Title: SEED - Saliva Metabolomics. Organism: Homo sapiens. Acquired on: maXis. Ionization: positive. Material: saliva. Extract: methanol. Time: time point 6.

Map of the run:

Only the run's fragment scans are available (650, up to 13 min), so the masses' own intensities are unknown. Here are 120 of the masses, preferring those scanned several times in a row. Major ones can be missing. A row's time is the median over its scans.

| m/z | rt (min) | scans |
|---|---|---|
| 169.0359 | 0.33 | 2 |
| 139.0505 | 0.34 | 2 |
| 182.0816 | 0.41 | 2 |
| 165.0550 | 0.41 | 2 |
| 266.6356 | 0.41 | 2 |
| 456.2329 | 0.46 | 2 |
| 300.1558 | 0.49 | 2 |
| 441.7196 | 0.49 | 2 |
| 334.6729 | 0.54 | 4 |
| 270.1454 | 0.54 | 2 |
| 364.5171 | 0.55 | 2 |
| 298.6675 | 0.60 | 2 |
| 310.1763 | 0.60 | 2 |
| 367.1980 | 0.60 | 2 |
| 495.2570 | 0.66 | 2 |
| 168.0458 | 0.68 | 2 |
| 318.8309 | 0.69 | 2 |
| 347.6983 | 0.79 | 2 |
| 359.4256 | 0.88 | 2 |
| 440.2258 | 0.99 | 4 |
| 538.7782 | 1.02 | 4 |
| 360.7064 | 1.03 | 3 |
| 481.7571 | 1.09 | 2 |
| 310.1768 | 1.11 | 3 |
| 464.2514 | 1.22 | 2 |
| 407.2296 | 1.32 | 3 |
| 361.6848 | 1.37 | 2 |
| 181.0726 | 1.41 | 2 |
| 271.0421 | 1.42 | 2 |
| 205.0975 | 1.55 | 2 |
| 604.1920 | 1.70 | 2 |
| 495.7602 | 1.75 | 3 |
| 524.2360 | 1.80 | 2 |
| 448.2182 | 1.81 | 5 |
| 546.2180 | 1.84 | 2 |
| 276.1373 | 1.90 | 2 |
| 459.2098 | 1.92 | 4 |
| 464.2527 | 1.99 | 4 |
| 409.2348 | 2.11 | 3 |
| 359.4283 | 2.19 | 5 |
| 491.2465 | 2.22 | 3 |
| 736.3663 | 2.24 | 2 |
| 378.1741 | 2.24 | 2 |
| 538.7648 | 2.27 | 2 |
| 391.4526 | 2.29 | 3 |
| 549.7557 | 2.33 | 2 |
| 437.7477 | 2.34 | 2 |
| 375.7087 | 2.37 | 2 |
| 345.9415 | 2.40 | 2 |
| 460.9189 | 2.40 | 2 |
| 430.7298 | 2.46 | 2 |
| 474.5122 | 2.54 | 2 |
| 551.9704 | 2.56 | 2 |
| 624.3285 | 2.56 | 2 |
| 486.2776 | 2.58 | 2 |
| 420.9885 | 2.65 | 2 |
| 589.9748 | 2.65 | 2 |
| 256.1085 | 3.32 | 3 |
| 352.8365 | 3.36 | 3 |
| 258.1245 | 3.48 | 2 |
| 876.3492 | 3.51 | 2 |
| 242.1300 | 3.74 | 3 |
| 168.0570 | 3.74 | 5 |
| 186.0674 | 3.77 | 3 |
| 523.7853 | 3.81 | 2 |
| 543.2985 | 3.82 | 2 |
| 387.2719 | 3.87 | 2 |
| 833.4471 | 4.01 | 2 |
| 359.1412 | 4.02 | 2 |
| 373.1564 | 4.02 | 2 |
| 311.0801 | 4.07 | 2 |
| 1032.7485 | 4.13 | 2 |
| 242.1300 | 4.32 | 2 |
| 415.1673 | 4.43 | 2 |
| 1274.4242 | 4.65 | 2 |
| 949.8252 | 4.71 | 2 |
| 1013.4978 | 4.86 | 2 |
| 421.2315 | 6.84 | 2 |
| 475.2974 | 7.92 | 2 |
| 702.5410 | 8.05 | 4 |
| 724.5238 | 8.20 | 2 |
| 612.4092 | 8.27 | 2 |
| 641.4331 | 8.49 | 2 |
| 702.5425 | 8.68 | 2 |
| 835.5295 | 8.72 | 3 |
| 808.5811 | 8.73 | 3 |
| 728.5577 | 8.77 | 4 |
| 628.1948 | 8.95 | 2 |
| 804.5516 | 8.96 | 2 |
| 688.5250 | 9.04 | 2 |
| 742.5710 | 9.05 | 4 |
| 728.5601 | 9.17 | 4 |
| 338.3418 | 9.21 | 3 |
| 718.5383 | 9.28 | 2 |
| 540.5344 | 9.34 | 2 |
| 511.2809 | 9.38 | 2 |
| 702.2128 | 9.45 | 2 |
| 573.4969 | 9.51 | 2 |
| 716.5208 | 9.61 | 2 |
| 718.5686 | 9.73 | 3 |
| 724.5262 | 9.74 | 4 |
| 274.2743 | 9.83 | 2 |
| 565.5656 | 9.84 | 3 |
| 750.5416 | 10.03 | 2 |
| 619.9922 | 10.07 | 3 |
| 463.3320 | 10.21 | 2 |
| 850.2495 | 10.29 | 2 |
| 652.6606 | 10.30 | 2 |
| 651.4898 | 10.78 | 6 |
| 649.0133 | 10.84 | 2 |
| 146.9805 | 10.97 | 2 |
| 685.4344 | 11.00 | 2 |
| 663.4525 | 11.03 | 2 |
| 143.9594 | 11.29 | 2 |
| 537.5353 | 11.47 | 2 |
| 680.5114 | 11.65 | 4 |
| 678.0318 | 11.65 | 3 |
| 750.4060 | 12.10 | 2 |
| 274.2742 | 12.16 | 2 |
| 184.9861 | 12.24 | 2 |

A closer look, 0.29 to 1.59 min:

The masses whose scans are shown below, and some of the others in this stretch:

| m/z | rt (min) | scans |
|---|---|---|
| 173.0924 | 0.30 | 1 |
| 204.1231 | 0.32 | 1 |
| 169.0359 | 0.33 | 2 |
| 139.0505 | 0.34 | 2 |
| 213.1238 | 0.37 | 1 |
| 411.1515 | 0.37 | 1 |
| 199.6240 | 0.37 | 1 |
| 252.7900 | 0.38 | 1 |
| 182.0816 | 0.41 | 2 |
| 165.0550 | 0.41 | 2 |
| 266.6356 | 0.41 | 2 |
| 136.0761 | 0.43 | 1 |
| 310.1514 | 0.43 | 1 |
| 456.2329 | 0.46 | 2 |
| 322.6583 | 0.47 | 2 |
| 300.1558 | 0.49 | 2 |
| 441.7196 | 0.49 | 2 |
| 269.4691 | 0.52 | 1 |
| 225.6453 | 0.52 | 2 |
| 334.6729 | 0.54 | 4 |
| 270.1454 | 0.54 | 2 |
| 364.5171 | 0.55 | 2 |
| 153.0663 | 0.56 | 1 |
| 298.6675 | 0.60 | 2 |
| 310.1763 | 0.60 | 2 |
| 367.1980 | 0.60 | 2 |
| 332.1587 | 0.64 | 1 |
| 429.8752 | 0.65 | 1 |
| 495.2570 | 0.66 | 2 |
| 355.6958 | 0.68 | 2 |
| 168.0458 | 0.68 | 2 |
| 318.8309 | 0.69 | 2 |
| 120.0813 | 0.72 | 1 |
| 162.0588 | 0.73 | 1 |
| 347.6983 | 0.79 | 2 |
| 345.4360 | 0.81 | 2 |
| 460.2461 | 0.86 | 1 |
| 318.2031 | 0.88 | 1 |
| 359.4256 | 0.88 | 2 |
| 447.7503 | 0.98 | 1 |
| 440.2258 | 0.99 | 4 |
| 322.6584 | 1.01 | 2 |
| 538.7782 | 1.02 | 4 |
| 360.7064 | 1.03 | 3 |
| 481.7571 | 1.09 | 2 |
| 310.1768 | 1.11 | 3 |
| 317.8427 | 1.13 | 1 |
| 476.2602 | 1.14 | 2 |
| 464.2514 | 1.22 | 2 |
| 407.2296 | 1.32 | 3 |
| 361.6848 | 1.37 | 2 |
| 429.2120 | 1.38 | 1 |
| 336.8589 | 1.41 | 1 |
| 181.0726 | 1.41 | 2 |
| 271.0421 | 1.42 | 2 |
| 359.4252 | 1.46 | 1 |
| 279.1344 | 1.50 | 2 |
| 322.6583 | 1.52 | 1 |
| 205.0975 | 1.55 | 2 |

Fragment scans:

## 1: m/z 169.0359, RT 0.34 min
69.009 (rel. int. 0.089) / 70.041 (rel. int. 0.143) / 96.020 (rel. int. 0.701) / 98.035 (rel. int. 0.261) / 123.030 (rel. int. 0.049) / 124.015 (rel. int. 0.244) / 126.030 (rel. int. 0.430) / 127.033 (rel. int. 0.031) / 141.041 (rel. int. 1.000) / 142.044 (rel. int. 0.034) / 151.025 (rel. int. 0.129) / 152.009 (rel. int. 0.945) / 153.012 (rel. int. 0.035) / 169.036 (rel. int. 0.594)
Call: Level 2: Uric acid | C5H4N4O3 | [M+H]+ | c12[nH]c(=O)[nH]c1[nH]c(=O)[nH]c2=O.
Assigned peaks:
169.036 C5H5N4O3+ precursor
151.025 C5H3N4O2+
141.041 C4H5N4O2+
126.030 C4H4N3O2+
124.015 C4H2N3O2+
123.030 C4H3N4O+
98.035 C3H4N3O+
96.020 C3H2N3O+
69.009 C2HN2O+

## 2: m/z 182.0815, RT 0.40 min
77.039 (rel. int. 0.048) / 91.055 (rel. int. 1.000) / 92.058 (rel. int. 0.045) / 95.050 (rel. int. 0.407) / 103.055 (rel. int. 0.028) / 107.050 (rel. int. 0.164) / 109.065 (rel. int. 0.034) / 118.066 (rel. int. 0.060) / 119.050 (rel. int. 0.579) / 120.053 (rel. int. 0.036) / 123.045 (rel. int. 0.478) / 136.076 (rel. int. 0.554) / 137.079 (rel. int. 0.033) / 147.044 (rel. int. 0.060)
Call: Level 2: Tyrosine | C9H11NO3 | [M+H]+ | OC(=O)C(N)Cc1ccc(O)cc1.
Assigned peaks:
147.044 C9H7O2+
136.076 C8H10NO+ tyrosine immonium
123.045 C7H7O2+
119.050 C8H7O+
118.066 C8H8N+
109.065 C7H9O+
107.050 C7H7O+ hydroxybenzyl
103.055 C8H7+
95.050 C6H7O+
91.055 C7H7+ benzyl/tropylium
77.039 C6H5+ phenyl

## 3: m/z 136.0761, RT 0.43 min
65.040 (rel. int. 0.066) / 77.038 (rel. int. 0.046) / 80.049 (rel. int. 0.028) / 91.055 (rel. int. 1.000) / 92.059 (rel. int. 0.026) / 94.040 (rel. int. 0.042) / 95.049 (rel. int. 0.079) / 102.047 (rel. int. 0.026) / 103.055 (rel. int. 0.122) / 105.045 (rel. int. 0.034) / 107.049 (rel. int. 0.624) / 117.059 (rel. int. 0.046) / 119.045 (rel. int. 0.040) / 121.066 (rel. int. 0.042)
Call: The ion is C8H10NO+. May be an in-source fragment. (p = 1.00).
Assigned peaks:
107.049 C7H7O+
95.049 C6H7O+
91.055 C7H7+
77.038 C6H5+
65.040 C5H5+

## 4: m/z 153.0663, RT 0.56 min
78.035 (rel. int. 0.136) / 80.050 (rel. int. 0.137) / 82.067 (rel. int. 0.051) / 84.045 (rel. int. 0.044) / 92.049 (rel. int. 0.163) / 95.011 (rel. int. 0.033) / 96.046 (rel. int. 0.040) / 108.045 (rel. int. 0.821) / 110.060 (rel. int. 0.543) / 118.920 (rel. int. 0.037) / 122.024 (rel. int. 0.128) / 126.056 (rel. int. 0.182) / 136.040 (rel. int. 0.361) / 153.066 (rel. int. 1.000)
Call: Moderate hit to N1-Methyl-2-pyridone-5-carboxamide, OC(=N)c1ccc(=O)n(C)c1; C7H8N2O2 as [M+H]+. The formula is firmer than the structure.
Assigned peaks:
153.066 C7H9N2O2+ precursor
136.040 C7H6NO2+
122.024 C6H4NO2+
110.060 C6H8NO+
108.045 C6H6NO+
92.049 C6H6N+
84.045 C4H6NO+
82.067 C5H8N+
80.050 C5H6N+
78.035 C5H4N+

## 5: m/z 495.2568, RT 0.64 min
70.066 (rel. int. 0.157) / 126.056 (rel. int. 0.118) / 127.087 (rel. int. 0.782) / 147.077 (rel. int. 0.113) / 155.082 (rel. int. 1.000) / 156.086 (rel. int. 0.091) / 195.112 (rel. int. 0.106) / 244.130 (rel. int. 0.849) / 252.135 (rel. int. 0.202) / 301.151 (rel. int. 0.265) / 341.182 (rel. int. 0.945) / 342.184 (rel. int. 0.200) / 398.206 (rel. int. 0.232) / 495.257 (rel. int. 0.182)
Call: Likely formula C22H34N6O7 ([M+H]+, ion C22H35N6O7+). (p = 0.98). Likely class: Polypeptides.
Assigned peaks:
495.257 C22H35N6O7+ precursor
398.206 C17H28N5O6+
301.151 C12H21N4O5+
252.135 C12H18N3O3+
244.130 C10H18N3O4+
195.112 C10H15N2O2+
155.082 C7H11N2O2+
147.077 C5H11N2O3+
127.087 C6H11N2O+
126.056 C6H8NO2+
70.066 C4H8N+
Structure candidates for C22H34N6O7 [M+H]+, most likely first:
NCC(=O)N1CCCC1C(=O)N1CCCC1C(=O)N1CCCC1C(=O)NC(CCC(N)=O)C(=O)O (in silico), p=23%
none of these, p=77%

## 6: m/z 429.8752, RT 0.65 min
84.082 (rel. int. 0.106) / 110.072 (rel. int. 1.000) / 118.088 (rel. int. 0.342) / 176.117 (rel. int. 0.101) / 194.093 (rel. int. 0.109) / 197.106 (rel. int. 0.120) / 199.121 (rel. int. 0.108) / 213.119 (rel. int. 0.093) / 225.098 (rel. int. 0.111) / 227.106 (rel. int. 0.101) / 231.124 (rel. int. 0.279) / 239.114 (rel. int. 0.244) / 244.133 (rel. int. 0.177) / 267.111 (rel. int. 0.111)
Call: Low-mass fragments fit 118.088 C5H12NO2+, 84.082 C5H10N+. Formula: undetermined. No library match.

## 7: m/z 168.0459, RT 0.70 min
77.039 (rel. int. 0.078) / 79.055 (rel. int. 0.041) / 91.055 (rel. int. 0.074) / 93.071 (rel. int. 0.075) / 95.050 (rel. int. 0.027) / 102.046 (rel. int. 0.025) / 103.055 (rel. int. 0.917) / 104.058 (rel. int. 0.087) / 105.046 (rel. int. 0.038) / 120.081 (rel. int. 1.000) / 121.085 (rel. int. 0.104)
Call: Candidate ion formulas, none certain: C8H10NOS+ 0.67. Top candidate: [M+H]+ of C8H9NOS. If C8H10NOS+: assigned product ions: 120.081 C8H10N+, 103.055 C8H7+, 93.071 C7H9+, 91.055 C7H7+, 79.055 C6H7+, 77.039 C6H5+. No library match.

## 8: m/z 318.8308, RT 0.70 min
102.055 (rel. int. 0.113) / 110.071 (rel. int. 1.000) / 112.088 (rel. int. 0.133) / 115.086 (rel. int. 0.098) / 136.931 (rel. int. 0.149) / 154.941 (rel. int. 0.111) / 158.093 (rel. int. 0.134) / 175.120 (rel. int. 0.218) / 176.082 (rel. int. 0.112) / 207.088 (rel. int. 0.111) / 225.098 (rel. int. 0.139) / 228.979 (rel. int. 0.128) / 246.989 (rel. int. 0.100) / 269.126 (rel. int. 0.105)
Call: Low-mass fragments fit 115.086 C5H11N2O+, 102.055 C4H8NO2+. Formula: undetermined. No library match.

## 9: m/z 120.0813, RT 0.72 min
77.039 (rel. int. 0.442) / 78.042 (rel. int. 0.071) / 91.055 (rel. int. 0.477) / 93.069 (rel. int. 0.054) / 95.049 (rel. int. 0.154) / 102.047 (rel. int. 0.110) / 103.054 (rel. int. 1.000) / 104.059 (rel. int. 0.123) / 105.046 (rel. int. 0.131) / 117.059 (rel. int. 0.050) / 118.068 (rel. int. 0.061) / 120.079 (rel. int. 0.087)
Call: The ion is C8H10N+. (p = 1.00).
Assigned peaks:
120.079 C8H10N+ precursor
103.054 C8H7+
93.069 C7H9+
91.055 C7H7+
77.039 C6H5+

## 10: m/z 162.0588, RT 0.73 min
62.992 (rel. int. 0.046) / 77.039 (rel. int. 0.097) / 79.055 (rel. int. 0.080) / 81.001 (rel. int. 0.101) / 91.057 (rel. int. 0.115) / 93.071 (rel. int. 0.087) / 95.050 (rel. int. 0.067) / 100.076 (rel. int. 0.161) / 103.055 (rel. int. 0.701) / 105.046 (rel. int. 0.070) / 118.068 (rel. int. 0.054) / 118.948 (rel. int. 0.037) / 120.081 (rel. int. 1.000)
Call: Formula: undetermined. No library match.

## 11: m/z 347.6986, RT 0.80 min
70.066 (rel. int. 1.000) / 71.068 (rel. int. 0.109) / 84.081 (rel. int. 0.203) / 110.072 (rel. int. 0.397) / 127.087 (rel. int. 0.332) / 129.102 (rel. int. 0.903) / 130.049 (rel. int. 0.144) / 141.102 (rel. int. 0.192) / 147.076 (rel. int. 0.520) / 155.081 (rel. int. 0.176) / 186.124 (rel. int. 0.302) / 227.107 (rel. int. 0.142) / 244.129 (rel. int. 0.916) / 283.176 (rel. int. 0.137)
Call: Low-mass fragments fit 84.081 C5H10N+, 70.066 C4H8N+. Formula: undetermined. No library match.

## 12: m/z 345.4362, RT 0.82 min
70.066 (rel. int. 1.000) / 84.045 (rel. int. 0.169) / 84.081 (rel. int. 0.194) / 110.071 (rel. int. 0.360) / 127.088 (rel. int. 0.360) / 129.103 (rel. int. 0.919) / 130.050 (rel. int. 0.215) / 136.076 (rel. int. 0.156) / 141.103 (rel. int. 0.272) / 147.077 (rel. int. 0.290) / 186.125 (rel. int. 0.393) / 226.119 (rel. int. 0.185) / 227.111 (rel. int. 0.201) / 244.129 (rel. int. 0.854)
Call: Low-mass fragments fit 84.081 C5H10N+, 70.066 C4H8N+. Formula: undetermined. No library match.

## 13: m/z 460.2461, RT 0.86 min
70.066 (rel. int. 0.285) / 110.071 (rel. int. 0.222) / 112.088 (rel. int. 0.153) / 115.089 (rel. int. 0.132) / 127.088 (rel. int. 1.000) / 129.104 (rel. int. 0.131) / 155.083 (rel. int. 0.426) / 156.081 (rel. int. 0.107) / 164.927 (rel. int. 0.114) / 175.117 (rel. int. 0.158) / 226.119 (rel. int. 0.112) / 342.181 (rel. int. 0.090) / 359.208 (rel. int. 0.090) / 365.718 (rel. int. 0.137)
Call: Low-mass fragments fit 115.089 C5H11N2O+, 70.066 C4H8N+. Candidate ion formulas, none certain: C21H38N3O6S+ 0.09. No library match.

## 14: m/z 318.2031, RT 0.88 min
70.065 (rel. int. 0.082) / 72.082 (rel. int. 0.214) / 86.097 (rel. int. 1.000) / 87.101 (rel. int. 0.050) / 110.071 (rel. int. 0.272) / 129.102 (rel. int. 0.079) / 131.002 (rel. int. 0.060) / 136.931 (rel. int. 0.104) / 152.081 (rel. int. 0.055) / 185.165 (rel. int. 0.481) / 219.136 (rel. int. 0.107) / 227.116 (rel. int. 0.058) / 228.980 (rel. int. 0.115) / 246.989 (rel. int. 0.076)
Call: Likely formula C14H27N3O5 ([M+H]+, ion C14H28N3O5+). (p = 0.97).
Assigned peaks:
219.136 C9H19N2O4+
185.165 C10H21N2O+
152.081 C7H10N3O+
129.102 C6H13N2O+
110.071 C5H8N3+
86.097 C5H12N+
72.082 C4H10N+
70.065 C4H8N+

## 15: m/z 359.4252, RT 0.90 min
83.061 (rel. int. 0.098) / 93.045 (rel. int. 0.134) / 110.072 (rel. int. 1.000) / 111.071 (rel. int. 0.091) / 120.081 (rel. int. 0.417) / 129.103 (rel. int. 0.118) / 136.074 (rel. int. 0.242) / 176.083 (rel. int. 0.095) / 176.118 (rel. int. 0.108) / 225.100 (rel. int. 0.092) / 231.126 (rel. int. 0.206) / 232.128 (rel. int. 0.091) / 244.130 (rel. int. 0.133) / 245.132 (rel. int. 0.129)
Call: Formula: undetermined. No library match.

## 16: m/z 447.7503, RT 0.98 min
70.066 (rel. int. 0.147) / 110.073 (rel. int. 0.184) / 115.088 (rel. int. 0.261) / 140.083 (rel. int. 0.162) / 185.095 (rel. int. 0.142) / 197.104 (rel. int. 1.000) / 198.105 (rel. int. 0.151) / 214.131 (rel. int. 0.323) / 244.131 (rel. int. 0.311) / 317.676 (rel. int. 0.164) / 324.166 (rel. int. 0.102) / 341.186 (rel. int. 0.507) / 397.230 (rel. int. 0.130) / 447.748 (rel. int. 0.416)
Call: Low-mass fragments fit 115.088 C5H11N2O+, 70.066 C4H8N+. Formula: undetermined. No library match.

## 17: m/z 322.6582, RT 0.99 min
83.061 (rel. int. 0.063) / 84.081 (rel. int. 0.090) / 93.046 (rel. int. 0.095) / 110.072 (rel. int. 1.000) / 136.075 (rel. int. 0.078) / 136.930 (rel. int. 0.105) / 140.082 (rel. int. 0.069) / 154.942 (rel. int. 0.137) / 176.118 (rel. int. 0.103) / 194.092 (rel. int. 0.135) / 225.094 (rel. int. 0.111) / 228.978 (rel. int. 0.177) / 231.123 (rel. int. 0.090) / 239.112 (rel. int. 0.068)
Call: Low-mass fragments fit 84.081 C5H10N+, 83.061 C4H7N2+. Formula: undetermined. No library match.

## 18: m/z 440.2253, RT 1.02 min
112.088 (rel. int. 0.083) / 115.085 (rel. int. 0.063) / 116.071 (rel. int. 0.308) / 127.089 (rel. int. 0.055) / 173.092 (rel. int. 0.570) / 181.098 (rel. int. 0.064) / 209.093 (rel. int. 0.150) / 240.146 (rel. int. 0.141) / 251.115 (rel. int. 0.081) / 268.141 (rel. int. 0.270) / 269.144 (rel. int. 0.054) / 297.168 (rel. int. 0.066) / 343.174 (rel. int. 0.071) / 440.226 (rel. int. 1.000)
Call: Likely formula C18H29N7O6 ([M+H]+, ion C18H30N7O6+). (p = 0.98).
Assigned peaks:
440.226 C18H30N7O6+ precursor
343.174 C13H23N6O5+
268.141 C11H18N5O3+
251.115 C11H15N4O3+
209.093 C10H13N2O3+
181.098 C9H13N2O2+
173.092 C7H13N2O3+
127.089 C6H11N2O+
116.071 C5H10NO2+
112.088 C5H10N3+
Structure candidates for C18H29N7O6 [M+H]+, most likely first:
N=C(N)NCCCC(NC(=O)C1CCC(=O)N1)C(=O)NCC(=O)N1CCCC1C(=O)O (in silico), p=21%
none of these, p=79%

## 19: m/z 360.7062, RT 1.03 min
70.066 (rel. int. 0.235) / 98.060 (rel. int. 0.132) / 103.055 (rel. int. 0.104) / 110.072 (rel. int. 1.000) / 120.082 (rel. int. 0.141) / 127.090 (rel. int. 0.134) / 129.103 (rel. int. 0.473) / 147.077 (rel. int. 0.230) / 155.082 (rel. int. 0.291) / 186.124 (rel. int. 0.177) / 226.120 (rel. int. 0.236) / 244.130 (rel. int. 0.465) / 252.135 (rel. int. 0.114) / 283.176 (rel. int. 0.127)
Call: Low-mass fragments fit 70.066 C4H8N+. Formula: undetermined. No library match.

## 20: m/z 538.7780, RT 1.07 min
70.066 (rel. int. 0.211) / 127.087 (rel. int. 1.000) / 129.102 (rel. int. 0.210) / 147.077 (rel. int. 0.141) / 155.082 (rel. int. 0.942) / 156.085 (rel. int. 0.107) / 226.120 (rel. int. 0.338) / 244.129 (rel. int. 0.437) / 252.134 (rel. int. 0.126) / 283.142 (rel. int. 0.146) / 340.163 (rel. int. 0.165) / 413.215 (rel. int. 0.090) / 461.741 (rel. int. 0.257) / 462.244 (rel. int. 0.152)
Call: Low-mass fragments fit 70.066 C4H8N+. Formula: undetermined. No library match.

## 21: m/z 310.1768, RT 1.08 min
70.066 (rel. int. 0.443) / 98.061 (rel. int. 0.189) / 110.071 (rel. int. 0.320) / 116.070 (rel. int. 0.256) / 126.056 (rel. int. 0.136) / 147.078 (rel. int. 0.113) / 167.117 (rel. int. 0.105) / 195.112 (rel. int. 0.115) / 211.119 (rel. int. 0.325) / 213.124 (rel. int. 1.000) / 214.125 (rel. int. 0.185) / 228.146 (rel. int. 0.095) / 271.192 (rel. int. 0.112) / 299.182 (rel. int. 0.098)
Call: Tentatively Pro-Pro-Pro, O=C(O)C1CCCN1C(=O)C1CCCN1C(=O)C1CCCN1 or a related isomer (C15H23N3O4, [M+H]+). (p = 0.62).
Assigned peaks:
213.124 C10H17N2O3+
195.112 C10H15N2O2+
167.117 C9H15N2O+
147.078 C5H11N2O3+
126.056 C6H8NO2+
116.070 C5H10NO2+
110.071 C5H8N3+
98.061 C5H8NO+
70.066 C4H8N+

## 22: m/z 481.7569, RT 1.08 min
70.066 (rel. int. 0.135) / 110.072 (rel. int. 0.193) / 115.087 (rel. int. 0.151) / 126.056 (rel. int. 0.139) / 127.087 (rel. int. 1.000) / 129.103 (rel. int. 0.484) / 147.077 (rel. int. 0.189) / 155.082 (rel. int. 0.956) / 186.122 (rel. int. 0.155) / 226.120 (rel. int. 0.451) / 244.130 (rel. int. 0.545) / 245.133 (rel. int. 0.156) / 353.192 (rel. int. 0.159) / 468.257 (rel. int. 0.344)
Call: Low-mass fragments fit 115.087 C5H11N2O+, 70.066 C4H8N+. Formula: undetermined. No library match.

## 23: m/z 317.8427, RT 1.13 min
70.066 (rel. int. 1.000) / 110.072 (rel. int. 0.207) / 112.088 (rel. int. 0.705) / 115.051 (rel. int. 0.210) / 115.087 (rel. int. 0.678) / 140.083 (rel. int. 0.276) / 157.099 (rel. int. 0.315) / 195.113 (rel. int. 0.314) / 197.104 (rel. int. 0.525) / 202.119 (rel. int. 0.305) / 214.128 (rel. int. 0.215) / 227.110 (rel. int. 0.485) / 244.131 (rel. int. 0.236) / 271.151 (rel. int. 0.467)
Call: Low-mass fragments fit 115.087 C5H11N2O+, 70.066 C4H8N+. Formula: undetermined. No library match.

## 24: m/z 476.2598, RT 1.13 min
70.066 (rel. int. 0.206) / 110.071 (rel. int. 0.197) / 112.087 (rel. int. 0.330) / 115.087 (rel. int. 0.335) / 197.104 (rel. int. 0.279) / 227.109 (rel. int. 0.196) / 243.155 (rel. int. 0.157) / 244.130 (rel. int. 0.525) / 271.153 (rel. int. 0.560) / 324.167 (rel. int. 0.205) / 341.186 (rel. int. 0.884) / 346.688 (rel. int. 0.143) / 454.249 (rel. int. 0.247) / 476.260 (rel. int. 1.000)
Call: Low-mass fragments fit 115.087 C5H11N2O+, 70.066 C4H8N+. Formula: undetermined. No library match.

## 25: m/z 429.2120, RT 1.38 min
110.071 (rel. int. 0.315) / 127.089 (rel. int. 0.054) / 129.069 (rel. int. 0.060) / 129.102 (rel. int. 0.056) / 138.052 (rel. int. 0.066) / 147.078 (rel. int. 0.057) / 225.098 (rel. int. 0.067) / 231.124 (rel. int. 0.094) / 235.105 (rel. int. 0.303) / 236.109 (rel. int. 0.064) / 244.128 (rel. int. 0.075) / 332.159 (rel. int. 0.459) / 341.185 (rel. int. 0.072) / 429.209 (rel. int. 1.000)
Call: Likely formula C20H30N4O5 ([M+Na]+, ion C20H30N4NaO5+). This scan alone may not settle the call. (p = 0.75).
Assigned peaks:
429.209 C20H30N4NaO5+ precursor
129.102 C6H13N2O+
110.071 C5H8N3+
Structure candidates for C20H30N4O5 [M+Na]+, most likely first:
O=C(O)C1CCCN1C(=O)C1CCCN1C(=O)C1CCCN1C(=O)C1CCCN1 (in silico), p=14%
O=C(OC(=O)C1CCCN1C(=O)C1CCCN1)C1CCCN1C(=O)C1CCCN1, p=7%
none of these, p=79%

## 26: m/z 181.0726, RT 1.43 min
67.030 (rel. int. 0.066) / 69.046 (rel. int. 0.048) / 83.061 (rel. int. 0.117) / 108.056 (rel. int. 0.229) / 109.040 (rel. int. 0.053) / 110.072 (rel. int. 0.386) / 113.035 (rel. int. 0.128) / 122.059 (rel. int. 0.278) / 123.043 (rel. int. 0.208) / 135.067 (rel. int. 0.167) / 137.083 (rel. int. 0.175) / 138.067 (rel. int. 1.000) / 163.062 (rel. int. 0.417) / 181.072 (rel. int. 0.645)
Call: Putatively Theobromine (C7H8N4O2, [M+H]+): Cn1cnc2c1c(=O)[nH]c(=O)n2C.
Assigned peaks:
181.072 C7H9N4O2+ precursor
163.062 C7H7N4O+
138.067 C6H8N3O+
137.083 C6H9N4+
135.067 C6H7N4+
113.035 C4H5N2O2+
110.072 C5H8N3+
109.040 C5H5N2O+
108.056 C5H6N3+
83.061 C4H7N2+
69.046 C3H5N2+
67.030 C3H3N2+

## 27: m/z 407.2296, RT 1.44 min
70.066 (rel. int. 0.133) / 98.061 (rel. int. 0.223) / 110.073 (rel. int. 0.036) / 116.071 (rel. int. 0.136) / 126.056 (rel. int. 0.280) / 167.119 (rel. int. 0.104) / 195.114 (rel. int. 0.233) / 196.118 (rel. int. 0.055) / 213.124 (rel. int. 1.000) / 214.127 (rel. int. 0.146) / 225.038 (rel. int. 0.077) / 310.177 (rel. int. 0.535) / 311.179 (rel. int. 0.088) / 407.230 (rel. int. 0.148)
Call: Comes out with scan 25, and the two masses fit one molecule, C20H30N4O5, as [M+Na]+ there and [M+H]+ here. So this ion is probably C20H31N4O5+.
Assigned peaks:
407.230 C20H31N4O5+ precursor
310.177 C15H24N3O4+
213.124 C10H17N2O3+
195.114 C10H15N2O2+
167.119 C9H15N2O+
126.056 C6H8NO2+
116.071 C5H10NO2+
98.061 C5H8NO+
70.066 C4H8N+
Structure candidates for C20H30N4O5 [M+H]+, most likely first:
O=C(O)C1CCCN1C(=O)C1CCCN1C(=O)C1CCCN1C(=O)C1CCCN1 (in silico), p=22%
O=C(OC(=O)C1CCCN1C(=O)C1CCCN1)C1CCCN1C(=O)C1CCCN1, p=4%
none of these, p=74%

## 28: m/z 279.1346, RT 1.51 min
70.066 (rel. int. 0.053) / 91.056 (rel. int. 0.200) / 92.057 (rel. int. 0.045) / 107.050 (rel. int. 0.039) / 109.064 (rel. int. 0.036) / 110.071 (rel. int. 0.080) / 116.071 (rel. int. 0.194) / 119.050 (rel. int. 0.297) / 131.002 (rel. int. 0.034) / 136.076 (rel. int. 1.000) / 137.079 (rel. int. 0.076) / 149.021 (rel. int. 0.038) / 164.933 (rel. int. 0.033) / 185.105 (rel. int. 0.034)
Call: [M+H]+ of C14H18N2O4: tyrosyl-proline, NC(Cc1ccc(O)cc1)C(=O)N1CCCC1C(=O)O, or an isomer much like it. (p = 0.93). Likely class: Carboxylic acids and derivatives.
Assigned peaks:
136.076 C8H10NO+
119.050 C8H7O+
116.071 C5H10NO2+
91.056 C7H7+
70.066 C4H8N+

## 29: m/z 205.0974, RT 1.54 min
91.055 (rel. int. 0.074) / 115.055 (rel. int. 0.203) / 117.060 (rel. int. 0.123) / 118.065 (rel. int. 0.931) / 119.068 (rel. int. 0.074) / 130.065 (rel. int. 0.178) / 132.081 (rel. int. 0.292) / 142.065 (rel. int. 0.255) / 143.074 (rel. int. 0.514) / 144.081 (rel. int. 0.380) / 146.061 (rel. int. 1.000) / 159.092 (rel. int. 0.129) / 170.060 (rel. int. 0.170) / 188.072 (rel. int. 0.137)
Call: [M+H]+ of Tryptophan (C11H12N2O2); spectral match. NC(Cc1c[nH]c2ccccc12)C(=O)O.
Assigned peaks:
188.072 C11H10NO2+
170.060 C11H8NO+
159.092 C10H11N2+ tryptophan immonium
146.061 C9H8NO+
144.081 C10H10N+
142.065 C10H8N+
132.081 C9H10N+
130.065 C9H8N+ indolylmethyl (quinolinium)
118.065 C8H8N+
115.055 C9H7+
91.055 C7H7+

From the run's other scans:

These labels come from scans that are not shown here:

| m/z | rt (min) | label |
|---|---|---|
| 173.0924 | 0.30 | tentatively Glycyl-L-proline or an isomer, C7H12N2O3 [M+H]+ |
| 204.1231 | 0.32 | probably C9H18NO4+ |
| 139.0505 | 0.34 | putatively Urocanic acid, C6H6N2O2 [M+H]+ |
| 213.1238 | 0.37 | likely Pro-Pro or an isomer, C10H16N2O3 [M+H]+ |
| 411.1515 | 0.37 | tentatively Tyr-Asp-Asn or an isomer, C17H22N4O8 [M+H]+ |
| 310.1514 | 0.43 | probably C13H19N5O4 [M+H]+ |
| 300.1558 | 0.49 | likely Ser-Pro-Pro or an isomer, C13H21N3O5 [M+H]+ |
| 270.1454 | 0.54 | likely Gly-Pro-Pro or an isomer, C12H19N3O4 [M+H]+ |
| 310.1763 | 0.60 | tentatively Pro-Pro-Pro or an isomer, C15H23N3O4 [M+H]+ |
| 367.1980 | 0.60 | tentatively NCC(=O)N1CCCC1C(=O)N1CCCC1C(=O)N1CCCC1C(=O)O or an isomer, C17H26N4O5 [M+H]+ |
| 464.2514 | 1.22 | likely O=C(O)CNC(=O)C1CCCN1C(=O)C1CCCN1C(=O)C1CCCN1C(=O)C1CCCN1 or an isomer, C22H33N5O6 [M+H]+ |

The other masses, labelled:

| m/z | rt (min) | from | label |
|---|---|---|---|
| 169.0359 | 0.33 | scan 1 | putatively Uric acid, C5H4N4O3 [M+H]+ |
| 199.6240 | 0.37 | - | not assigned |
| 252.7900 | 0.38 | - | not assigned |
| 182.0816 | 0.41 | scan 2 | putatively Tyrosine, C9H11NO3 [M+H]+ |
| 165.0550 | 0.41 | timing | probably [M+H-NH3]+ of the molecule that gives 182.0816 (putatively Tyrosine) |
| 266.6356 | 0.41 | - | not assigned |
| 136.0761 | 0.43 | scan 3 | C8H10NO+ |
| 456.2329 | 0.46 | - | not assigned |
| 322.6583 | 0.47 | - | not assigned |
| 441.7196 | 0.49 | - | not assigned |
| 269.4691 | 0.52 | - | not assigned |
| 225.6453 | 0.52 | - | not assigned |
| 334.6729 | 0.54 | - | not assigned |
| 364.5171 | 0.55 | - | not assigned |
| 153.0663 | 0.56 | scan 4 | tentatively N1-Methyl-2-pyridone-5-carboxamide or an isomer, C7H8N2O2 [M+H]+ |
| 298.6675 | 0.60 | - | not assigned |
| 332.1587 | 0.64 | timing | probably [M+Na]+ of the molecule that gives 310.1763 (tentatively Pro-Pro-Pro or an isomer) |
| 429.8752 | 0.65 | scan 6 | not assigned |
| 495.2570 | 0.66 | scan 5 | probably C22H34N6O7 [M+H]+ |
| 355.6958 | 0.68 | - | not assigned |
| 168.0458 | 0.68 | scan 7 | not assigned |
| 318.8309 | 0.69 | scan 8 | not assigned |
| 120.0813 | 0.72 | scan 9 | C8H10N+ |
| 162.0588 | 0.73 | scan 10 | not assigned |
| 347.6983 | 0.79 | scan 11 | not assigned |
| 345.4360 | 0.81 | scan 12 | not assigned |
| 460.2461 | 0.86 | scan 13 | not assigned |
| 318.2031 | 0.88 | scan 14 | probably C14H27N3O5 [M+H]+ |
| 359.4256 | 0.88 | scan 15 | not assigned |
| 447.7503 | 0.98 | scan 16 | not assigned |
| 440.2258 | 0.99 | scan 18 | probably C18H29N7O6 [M+H]+ |
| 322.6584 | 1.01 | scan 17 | not assigned |
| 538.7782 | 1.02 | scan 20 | not assigned |
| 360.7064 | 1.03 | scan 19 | not assigned |
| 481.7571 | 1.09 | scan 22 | not assigned |
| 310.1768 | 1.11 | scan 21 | tentatively Pro-Pro-Pro or an isomer, C15H23N3O4 [M+H]+ |
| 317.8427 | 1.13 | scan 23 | not assigned |
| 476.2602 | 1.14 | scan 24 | not assigned |
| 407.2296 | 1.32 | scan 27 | probably C20H30N4O5 [M+H]+ |
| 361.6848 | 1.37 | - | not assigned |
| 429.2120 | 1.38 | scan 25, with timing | probably [M+Na]+ of the molecule that gives 407.2296 (C20H30N4O5) |
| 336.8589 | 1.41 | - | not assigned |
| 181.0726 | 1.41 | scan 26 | putatively Theobromine, C7H8N4O2 [M+H]+ |
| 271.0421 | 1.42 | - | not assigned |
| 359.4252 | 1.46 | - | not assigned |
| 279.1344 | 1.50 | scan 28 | tyrosyl-proline or an isomer, C14H18N2O4 [M+H]+ |
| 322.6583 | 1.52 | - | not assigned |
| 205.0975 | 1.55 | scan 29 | putatively Tryptophan, C11H12N2O2 [M+H]+ |

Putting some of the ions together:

- At 0.41 min, 2 masses probably come from one molecule, putatively Tyrosine (C9H11NO3): 182.0816 [M+H]+ and 165.0550 [M+H-NH3]+.
- At 0.60 min, 2 masses probably come from one molecule, tentatively Pro-Pro-Pro or an isomer (C15H23N3O4): 310.1763 [M+H]+ and 332.1587 [M+Na]+.
- At 1.32 min, 2 masses probably come from one molecule, C20H30N4O5: 407.2296 [M+H]+ and 429.2120 [M+Na]+.